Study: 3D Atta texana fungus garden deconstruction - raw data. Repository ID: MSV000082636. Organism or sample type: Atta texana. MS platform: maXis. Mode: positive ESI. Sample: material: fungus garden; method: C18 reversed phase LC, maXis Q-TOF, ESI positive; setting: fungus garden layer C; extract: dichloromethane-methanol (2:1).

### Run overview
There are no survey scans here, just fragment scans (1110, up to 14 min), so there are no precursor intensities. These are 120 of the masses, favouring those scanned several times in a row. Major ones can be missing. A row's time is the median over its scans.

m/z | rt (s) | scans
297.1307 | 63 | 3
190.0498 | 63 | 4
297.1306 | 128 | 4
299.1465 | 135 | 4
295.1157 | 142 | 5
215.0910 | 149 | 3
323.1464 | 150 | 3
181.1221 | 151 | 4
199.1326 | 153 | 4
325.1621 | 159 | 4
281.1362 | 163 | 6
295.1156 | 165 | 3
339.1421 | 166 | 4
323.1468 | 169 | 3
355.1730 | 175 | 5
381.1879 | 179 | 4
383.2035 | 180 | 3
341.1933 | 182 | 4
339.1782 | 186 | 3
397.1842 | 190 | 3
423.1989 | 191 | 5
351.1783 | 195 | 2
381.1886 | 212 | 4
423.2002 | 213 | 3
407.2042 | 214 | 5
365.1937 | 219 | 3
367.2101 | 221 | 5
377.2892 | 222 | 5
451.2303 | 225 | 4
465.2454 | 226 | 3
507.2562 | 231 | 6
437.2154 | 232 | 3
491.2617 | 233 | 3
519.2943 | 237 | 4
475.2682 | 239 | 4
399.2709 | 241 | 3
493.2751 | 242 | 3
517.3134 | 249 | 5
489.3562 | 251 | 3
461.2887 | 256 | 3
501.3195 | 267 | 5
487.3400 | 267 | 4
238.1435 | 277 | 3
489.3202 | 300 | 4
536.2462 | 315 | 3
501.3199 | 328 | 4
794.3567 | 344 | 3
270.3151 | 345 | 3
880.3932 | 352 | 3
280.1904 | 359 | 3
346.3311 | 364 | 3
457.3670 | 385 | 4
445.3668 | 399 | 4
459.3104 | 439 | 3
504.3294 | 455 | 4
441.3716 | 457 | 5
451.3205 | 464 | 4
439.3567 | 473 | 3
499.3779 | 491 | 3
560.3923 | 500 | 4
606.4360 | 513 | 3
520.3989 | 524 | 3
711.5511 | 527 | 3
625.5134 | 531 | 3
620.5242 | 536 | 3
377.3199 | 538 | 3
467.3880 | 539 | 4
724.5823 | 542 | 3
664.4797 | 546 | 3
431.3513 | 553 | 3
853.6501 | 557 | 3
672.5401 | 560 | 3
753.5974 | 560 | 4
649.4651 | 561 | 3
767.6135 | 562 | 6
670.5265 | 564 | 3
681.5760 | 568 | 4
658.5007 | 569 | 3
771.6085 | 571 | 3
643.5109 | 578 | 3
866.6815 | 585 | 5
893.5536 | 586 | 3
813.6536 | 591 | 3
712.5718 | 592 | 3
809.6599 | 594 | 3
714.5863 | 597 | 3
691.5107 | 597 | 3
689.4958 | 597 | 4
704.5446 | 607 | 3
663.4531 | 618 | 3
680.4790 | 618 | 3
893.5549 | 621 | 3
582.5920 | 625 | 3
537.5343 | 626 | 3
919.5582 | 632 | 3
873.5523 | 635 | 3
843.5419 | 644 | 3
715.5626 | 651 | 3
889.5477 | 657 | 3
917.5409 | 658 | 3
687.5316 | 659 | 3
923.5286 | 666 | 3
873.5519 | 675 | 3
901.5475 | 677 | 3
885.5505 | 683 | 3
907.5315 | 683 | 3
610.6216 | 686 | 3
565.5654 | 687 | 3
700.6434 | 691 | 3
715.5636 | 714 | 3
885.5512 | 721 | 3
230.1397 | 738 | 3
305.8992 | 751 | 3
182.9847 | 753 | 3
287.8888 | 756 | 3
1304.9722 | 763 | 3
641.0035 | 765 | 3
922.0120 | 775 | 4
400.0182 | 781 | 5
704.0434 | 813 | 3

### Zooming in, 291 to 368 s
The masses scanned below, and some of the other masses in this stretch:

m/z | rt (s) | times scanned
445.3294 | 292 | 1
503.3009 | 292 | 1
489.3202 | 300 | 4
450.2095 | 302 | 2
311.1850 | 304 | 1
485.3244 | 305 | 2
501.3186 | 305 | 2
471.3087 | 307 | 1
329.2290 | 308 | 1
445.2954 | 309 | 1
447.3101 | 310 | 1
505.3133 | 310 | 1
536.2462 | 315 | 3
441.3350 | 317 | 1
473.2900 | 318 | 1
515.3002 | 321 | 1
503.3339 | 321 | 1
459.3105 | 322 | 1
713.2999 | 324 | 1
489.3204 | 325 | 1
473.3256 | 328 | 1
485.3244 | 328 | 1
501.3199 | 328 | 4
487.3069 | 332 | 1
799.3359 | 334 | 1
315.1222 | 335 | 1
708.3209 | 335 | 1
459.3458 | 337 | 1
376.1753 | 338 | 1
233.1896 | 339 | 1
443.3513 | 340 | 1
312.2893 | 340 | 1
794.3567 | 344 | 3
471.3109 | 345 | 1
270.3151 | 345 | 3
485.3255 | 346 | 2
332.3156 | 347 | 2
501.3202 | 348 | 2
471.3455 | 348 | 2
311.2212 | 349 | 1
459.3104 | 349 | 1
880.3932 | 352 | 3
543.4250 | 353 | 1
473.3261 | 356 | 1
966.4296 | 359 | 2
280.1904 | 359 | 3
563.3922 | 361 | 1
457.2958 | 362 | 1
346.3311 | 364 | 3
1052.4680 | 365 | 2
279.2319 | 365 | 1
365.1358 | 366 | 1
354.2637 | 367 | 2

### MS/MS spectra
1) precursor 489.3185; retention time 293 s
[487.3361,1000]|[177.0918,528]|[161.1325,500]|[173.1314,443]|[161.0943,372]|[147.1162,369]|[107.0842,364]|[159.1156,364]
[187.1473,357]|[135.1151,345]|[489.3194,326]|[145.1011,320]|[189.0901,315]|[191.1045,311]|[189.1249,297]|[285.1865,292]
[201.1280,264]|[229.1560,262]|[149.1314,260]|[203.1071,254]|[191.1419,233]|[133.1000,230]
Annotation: Ion formula probably C29H45O6+. A better scan would help confirm this.

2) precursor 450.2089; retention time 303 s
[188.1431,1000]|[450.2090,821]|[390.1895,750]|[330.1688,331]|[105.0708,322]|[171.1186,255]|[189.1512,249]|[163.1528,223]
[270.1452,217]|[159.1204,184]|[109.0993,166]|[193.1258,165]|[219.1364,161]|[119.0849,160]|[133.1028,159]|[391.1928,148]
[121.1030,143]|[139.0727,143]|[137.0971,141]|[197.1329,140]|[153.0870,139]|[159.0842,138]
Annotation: Precursor loses C2H4O2 to 390.1895, C6H12O6 to 270.1452. Fragments with one fitting formula: 119.0849 C9H11+.

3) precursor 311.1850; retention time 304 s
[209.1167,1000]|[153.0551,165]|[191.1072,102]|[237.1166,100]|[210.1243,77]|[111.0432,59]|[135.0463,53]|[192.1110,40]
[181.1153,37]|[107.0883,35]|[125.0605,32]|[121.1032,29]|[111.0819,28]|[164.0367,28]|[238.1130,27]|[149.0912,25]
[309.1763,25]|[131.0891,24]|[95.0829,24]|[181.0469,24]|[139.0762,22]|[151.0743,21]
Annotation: Ion formula probably C17H27O5+. A better scan would help confirm this. Confidence 0.81.
Assigned peaks: m/z 209.1167 C12H17O3+; m/z 191.1072 C12H15O2+; m/z 153.0551 C8H9O3+; m/z 111.0432 C6H7O2+

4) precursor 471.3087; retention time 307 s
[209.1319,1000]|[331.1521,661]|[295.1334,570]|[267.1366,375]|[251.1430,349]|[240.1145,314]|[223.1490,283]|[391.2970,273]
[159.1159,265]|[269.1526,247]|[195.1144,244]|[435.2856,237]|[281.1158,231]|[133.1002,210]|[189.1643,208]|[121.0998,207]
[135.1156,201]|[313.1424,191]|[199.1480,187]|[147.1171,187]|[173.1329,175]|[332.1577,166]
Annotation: Ion formula probably C29H43O5+. Confidence 0.58.
Assigned peaks: m/z 331.1521 C19H23O5+; m/z 313.1424 C19H21O4+; m/z 269.1526 C18H21O2+; m/z 267.1366 C18H19O2+; m/z 251.1430 C18H19O+; m/z 240.1145 C16H16O2+•; m/z 223.1490 C17H19+; m/z 209.1319 C16H17+; m/z 199.1480 C15H19+; m/z 189.1643 C14H21+; m/z 173.1329 C13H17+; m/z 159.1159 C12H15+; m/z 147.1171 C11H15+; m/z 133.1002 C10H13+

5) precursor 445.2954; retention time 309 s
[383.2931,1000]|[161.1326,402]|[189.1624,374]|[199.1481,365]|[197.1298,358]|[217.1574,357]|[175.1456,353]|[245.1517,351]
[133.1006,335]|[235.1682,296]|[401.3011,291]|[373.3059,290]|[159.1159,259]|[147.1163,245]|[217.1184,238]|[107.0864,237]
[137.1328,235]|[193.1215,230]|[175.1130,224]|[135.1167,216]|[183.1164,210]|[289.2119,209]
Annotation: Ion formula C27H41O5+; adduct and structure open. Confidence 0.98.
Assigned peaks: m/z 383.2931 C26H39O2+ (loss of CH2O3); m/z 235.1682 C15H23O2+; m/z 217.1574 C15H21O+; m/z 199.1481 C15H19+; m/z 193.1215 C12H17O2+; m/z 183.1164 C14H15+; m/z 161.1326 C12H17+; m/z 159.1159 C12H15+; m/z 147.1163 C11H15+; m/z 137.1328 C10H17+; m/z 135.1167 C10H15+; m/z 133.1006 C10H13+; m/z 107.0864 C8H11+

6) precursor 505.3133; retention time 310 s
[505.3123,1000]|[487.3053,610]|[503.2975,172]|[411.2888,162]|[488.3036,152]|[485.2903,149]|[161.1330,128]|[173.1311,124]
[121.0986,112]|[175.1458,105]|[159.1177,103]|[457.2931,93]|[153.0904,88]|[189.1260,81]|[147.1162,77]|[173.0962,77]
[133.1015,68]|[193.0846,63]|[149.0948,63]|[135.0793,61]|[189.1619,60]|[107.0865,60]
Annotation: Ion formula probably C27H46NaO7+.

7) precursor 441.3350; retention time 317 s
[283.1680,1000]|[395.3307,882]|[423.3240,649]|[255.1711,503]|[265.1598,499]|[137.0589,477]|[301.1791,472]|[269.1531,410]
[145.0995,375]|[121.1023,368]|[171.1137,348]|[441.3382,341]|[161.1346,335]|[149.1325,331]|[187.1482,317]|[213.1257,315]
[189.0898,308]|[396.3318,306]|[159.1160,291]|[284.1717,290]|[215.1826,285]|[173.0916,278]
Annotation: Ion formula C29H45O3+; adduct and structure open.

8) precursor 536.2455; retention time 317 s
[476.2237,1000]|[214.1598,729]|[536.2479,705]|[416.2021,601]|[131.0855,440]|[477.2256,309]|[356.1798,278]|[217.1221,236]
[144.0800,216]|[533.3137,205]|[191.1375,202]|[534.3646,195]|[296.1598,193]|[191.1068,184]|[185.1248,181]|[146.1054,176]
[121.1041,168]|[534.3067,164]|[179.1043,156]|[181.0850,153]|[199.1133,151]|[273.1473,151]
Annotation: Ion formula probably C25H39NNaO10+. Confidence 0.60.
Assigned peaks: m/z 536.2479 C25H39NNaO10+ precursor; m/z 476.2237 C23H35NNaO8+ (loss of C2H4O2); m/z 217.1221 C14H17O2+; m/z 214.1598 C15H20N+; m/z 191.1068 C12H15O2+; m/z 181.0850 C10H13O3+; m/z 179.1043 C9H16NaO2+; m/z 144.0800 C10H10N+; m/z 131.0855 C10H11+

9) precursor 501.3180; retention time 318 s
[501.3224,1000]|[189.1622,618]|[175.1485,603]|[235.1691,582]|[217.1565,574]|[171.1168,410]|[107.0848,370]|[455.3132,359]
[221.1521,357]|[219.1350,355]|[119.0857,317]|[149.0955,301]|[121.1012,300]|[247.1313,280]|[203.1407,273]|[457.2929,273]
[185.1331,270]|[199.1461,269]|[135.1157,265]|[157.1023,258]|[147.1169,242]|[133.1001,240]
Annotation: Ion formula probably C30H45O6+. A better scan would help confirm this.

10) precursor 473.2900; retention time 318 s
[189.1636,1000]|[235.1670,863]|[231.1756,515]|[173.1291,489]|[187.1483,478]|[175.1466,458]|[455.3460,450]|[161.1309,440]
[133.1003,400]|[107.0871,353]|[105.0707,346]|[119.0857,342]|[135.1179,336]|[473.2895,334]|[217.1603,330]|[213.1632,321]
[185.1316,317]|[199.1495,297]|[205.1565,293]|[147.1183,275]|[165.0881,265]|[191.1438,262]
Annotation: Ion formula probably C28H41O6+.

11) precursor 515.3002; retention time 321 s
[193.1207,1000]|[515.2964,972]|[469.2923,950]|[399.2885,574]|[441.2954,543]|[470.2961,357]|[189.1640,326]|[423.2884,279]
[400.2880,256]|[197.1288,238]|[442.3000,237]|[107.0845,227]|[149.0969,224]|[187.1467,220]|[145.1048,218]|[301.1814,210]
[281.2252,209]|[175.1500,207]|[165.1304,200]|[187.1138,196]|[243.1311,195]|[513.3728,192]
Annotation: Unassigned.

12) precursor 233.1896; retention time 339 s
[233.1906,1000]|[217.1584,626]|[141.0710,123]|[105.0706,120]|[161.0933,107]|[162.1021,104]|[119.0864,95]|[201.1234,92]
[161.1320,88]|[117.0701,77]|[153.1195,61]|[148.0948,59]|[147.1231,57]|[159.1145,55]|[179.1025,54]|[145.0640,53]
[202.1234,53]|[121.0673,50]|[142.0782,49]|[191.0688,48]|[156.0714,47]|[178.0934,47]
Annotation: Ion formula C16H25O+; adduct and structure open. Confidence 0.92.
Assigned peaks: m/z 233.1906 C16H25O+ precursor; m/z 217.1584 C15H21O+ (loss of CH4); m/z 161.1320 C12H17+ (loss of C4H8O); m/z 119.0864 C9H11+; m/z 117.0701 C9H9+; m/z 105.0706 C8H9+

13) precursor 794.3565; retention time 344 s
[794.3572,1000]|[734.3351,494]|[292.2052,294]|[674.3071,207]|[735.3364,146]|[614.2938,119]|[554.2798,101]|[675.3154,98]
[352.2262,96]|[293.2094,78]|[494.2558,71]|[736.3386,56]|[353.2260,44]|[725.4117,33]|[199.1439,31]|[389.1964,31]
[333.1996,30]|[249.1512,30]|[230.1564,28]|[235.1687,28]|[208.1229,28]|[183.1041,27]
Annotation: Precursor loses C2H4O2 to 734.3351, C6H12O6 to 614.2938.

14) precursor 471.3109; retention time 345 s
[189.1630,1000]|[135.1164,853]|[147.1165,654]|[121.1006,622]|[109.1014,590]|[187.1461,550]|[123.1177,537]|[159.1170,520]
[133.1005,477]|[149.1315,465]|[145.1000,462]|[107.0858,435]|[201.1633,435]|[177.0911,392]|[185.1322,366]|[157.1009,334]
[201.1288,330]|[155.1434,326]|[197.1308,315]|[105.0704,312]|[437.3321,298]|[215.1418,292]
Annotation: C29H43O5+; most likely C29H42O5 as [M+H]+. No structure assigned. Confidence 0.70.
Assigned peaks: m/z 215.1418 C15H19O+; m/z 201.1633 C15H21+; m/z 189.1630 C14H21+; m/z 185.1322 C14H17+; m/z 177.0911 C11H13O2+; m/z 159.1170 C12H15+; m/z 157.1009 C12H13+; m/z 155.1434 C10H19O+; m/z 149.1315 C11H17+; m/z 147.1165 C11H15+; m/z 135.1164 C10H15+; m/z 133.1005 C10H13+; m/z 121.1006 C9H13+; m/z 109.1014 C8H13+; m/z 107.0858 C8H11+; m/z 105.0704 C8H9+

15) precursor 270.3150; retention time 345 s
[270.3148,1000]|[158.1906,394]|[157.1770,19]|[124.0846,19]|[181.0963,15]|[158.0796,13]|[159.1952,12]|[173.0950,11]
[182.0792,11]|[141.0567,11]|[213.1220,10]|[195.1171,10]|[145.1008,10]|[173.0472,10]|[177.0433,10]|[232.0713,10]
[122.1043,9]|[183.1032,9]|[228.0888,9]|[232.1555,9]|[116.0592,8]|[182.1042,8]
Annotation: Ion formula C18H40N+; adduct and structure open. Confidence 0.95. Class: Organonitrogen compounds. A better scan would help confirm this.
Assigned peaks: m/z 270.3148 C18H40N+ precursor; m/z 158.1906 C10H24N+

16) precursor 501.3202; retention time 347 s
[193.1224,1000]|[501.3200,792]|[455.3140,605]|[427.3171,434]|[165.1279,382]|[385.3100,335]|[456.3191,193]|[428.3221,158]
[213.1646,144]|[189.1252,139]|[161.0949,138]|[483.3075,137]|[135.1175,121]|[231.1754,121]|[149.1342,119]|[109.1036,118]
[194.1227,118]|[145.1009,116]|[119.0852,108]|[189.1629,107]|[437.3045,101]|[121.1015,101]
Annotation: C30H45O6+; most likely C30H44O6 as [M+H]+. No structure assigned. Confidence 0.84.
Assigned peaks: m/z 501.3200 C30H45O6+ precursor; m/z 455.3140 C29H43O4+ (loss of CH2O2); m/z 437.3045 C29H41O3+ (loss of CH2O2 + H2O); m/z 385.3100 C26H41O2+; m/z 213.1646 C16H21+; m/z 193.1224 C12H17O2+; m/z 189.1629 C14H21+; m/z 165.1279 C11H17O+; m/z 145.1009 C11H13+; m/z 135.1175 C10H15+; m/z 121.1015 C9H13+; m/z 119.0852 C9H11+

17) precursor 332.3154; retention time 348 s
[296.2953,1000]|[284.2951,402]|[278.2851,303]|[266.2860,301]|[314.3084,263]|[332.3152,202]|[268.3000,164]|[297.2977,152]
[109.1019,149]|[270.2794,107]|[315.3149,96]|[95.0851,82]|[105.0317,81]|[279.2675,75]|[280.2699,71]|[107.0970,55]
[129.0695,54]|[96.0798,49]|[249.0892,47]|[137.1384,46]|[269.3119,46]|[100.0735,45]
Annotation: C19H42NO3+; most likely C19H41NO3 as [M+H]+. No structure assigned. Confidence 0.94.
Assigned peaks: m/z 332.3152 C19H42NO3+ precursor; m/z 296.2953 C19H38NO+ (loss of 2 H2O); m/z 284.2951 C18H38NO+ (loss of CH4O2); m/z 279.2675 C19H35O+ (loss of 2 H2O + NH3); m/z 278.2851 C19H36N+ (loss of 3 H2O); m/z 270.2794 C17H36NO+ (loss of C2H6O2); m/z 268.3000 C18H38N+ (loss of CH2O2 + H2O); m/z 109.1019 C8H13+; m/z 96.0798 C6H10N+; m/z 95.0851 C7H11+

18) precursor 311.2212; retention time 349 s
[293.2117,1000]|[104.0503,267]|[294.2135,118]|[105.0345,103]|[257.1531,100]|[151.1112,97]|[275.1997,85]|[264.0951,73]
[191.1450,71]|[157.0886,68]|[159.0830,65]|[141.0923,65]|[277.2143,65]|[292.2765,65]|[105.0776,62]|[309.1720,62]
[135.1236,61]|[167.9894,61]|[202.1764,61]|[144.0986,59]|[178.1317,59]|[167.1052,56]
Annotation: C18H31O4+; most likely C18H30O4 as [M+H]+. No structure assigned. Confidence 0.82.
Assigned peaks: m/z 293.2117 C18H29O3+ (loss of H2O); m/z 275.1997 C18H27O2+ (loss of 2 H2O); m/z 151.1112 C10H15O+

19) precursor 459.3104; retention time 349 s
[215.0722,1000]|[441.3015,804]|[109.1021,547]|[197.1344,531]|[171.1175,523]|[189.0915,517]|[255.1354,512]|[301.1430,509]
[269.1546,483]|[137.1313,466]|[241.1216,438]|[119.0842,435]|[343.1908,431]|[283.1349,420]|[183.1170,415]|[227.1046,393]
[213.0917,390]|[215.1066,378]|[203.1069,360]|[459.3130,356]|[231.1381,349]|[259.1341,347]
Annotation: Ion formula probably C28H43O5+. Confidence 0.84.
Possible structures for C28H42O5 [M+H]+ (probability): 19% Sominone, CC1=C(CO)C(=O)OC(C(C)C2CCC3C4CC=C5CC(O)CC(O)C5(C)C4CCC23C)C1; 5% C=C(CCC1(C)OC2OC3CC1C21CCC2C4(C)CCC(O)CC4CC(=O)C2(O)C31)C(C)C; 76% something else
Assigned peaks: m/z 459.3130 C28H43O5+ precursor; m/z 441.3015 C28H41O4+ (loss of H2O); m/z 343.1908 C21H27O4+; m/z 301.1430 C18H21O4+; m/z 269.1546 C18H21O2+; m/z 241.1216 C16H17O2+; m/z 231.1381 C15H19O2+; m/z 215.1066 C14H15O2+; m/z 213.0917 C14H13O2+; m/z 203.1069 C13H15O2+; m/z 189.0915 C12H13O2+; m/z 183.1170 C14H15+; m/z 171.1175 C13H15+; m/z 109.1021 C8H13+

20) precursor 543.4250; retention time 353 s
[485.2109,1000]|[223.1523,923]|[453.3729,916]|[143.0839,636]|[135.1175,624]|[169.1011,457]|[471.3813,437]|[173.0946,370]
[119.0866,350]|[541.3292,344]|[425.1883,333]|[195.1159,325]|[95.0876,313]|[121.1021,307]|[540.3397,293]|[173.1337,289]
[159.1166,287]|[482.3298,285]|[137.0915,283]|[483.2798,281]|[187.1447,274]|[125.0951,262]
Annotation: Fragments with one fitting formula: 169.1011 C13H13+, 159.1166 C12H15+, 135.1175 C10H15+.

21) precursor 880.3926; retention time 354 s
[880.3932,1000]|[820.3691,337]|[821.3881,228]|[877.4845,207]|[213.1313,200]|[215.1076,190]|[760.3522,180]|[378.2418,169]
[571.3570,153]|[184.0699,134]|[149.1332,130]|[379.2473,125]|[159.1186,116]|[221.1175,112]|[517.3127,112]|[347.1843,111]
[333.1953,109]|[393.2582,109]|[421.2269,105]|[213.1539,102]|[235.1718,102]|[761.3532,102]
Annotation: Precursor loses C2H4O2 to 820.3691. Fragments with one fitting formula: 149.1332 C11H17+.

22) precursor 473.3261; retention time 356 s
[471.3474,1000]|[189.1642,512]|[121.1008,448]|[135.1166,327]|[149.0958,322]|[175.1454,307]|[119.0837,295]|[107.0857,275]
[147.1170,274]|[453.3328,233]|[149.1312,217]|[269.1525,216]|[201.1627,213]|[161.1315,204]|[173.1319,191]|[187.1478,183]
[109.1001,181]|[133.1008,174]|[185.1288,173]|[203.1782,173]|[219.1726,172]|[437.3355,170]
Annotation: C29H45O5+; most likely C29H44O5 as [M+H]+. No structure assigned. Confidence 0.76.
Assigned peaks: m/z 269.1525 C18H21O2+; m/z 203.1782 C15H23+; m/z 201.1627 C15H21+; m/z 189.1642 C14H21+; m/z 187.1478 C14H19+; m/z 173.1319 C13H17+; m/z 161.1315 C12H17+; m/z 149.0958 C10H13O+; m/z 147.1170 C11H15+; m/z 135.1166 C10H15+; m/z 133.1008 C10H13+; m/z 121.1008 C9H13+; m/z 109.1001 C8H13+; m/z 107.0857 C8H11+

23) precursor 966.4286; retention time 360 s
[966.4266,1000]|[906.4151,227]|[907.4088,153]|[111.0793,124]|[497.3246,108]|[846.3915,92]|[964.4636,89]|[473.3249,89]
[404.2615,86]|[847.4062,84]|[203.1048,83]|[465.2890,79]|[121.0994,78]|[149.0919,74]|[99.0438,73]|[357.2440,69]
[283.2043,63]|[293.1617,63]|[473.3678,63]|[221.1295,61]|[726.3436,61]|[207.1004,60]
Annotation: Fragments with one fitting formula: 149.0919 C5H13N2O3+.

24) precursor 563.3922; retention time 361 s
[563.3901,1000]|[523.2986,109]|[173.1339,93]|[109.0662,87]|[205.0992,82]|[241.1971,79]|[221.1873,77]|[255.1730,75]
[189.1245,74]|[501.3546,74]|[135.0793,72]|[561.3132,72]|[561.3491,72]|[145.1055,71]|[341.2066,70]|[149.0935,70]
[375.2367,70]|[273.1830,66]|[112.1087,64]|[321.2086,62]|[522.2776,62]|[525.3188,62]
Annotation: Ion formula probably C31H56NaO7+. Another ion of the same compound would help confirm this.

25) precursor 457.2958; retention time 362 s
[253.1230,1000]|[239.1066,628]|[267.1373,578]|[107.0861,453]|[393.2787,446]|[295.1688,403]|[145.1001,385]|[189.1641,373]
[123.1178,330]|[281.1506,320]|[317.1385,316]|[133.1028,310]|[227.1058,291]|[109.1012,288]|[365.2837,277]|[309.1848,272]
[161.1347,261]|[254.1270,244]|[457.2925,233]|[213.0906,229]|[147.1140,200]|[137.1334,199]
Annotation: Ion formula probably C28H41O5+. Confidence 0.63.
Assigned peaks: m/z 457.2925 C28H41O5+ precursor; m/z 393.2787 C27H37O2+ (loss of CH2O2 + H2O); m/z 365.2837 C26H37O+ (loss of C2H4O4); m/z 317.1385 C18H21O5+; m/z 309.1848 C21H25O2+; m/z 295.1688 C20H23O2+; m/z 267.1373 C18H19O2+; m/z 253.1230 C17H17O2+; m/z 239.1066 C16H15O2+; m/z 227.1058 C15H15O2+; m/z 213.0906 C14H13O2+; m/z 189.1641 C14H21+; m/z 145.1001 C11H13+; m/z 109.1012 C8H13+; m/z 107.0861 C8H11+

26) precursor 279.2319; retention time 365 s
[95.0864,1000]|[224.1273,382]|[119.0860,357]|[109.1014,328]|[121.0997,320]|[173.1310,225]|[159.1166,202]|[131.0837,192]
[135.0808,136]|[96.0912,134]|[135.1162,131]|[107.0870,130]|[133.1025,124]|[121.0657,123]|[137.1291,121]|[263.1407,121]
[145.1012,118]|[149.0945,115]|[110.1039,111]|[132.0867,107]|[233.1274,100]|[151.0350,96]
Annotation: Ion formula C18H31O2+; adduct and structure open.

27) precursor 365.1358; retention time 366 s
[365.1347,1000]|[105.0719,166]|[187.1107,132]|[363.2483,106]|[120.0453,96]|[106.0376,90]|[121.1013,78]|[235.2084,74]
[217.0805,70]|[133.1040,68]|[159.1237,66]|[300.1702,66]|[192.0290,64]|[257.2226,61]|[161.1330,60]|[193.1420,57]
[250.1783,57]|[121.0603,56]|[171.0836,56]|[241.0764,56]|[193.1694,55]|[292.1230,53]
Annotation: Ion formula probably C20H22NaO5+. A better scan would help confirm this.

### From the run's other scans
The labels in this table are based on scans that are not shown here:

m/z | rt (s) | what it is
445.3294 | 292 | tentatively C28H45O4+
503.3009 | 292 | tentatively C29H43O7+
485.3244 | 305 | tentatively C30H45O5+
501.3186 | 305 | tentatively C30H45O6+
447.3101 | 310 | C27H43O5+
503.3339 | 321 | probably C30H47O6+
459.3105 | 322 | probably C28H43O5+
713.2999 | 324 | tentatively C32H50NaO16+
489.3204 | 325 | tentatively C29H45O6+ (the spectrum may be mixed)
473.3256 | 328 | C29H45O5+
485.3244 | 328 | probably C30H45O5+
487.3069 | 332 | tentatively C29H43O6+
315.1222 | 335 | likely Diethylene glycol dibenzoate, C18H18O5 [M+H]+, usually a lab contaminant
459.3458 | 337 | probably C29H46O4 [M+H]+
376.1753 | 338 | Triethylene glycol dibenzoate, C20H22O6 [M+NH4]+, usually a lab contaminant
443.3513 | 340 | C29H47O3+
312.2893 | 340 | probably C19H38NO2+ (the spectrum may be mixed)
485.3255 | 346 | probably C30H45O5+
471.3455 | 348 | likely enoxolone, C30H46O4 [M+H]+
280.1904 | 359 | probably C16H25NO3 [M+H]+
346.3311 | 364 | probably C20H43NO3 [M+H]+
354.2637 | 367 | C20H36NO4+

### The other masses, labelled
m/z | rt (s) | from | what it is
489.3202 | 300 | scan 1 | tentatively C29H45O6+
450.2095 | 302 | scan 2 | not assigned
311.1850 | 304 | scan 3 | tentatively C17H27O5+
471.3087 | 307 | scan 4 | tentatively C29H43O5+
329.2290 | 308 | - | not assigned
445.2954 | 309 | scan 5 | C27H41O5+
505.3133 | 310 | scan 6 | tentatively C27H46NaO7+
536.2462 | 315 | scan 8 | tentatively C25H39NNaO10+
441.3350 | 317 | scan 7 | probably C29H45O3+
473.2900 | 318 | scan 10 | tentatively C28H41O6+
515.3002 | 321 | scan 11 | not assigned
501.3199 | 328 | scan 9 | tentatively C30H45O6+
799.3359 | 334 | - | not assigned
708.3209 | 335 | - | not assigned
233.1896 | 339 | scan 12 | C16H25O+
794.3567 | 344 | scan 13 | not assigned
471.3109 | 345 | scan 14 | probably C29H42O5 [M+H]+
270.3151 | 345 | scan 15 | probably C18H40N+
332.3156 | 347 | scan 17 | probably C19H41NO3 [M+H]+
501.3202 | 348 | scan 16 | probably C30H44O6 [M+H]+
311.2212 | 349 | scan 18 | probably C18H30O4 [M+H]+
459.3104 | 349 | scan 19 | tentatively C28H43O5+
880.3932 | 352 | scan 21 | not assigned
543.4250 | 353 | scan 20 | not assigned
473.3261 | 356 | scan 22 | probably C29H44O5 [M+H]+
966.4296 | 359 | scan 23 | not assigned
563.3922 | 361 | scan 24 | tentatively C31H56NaO7+
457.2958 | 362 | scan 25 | tentatively C28H41O5+
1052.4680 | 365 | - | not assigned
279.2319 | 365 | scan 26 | probably C18H31O2+
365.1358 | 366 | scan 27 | tentatively C20H22NaO5+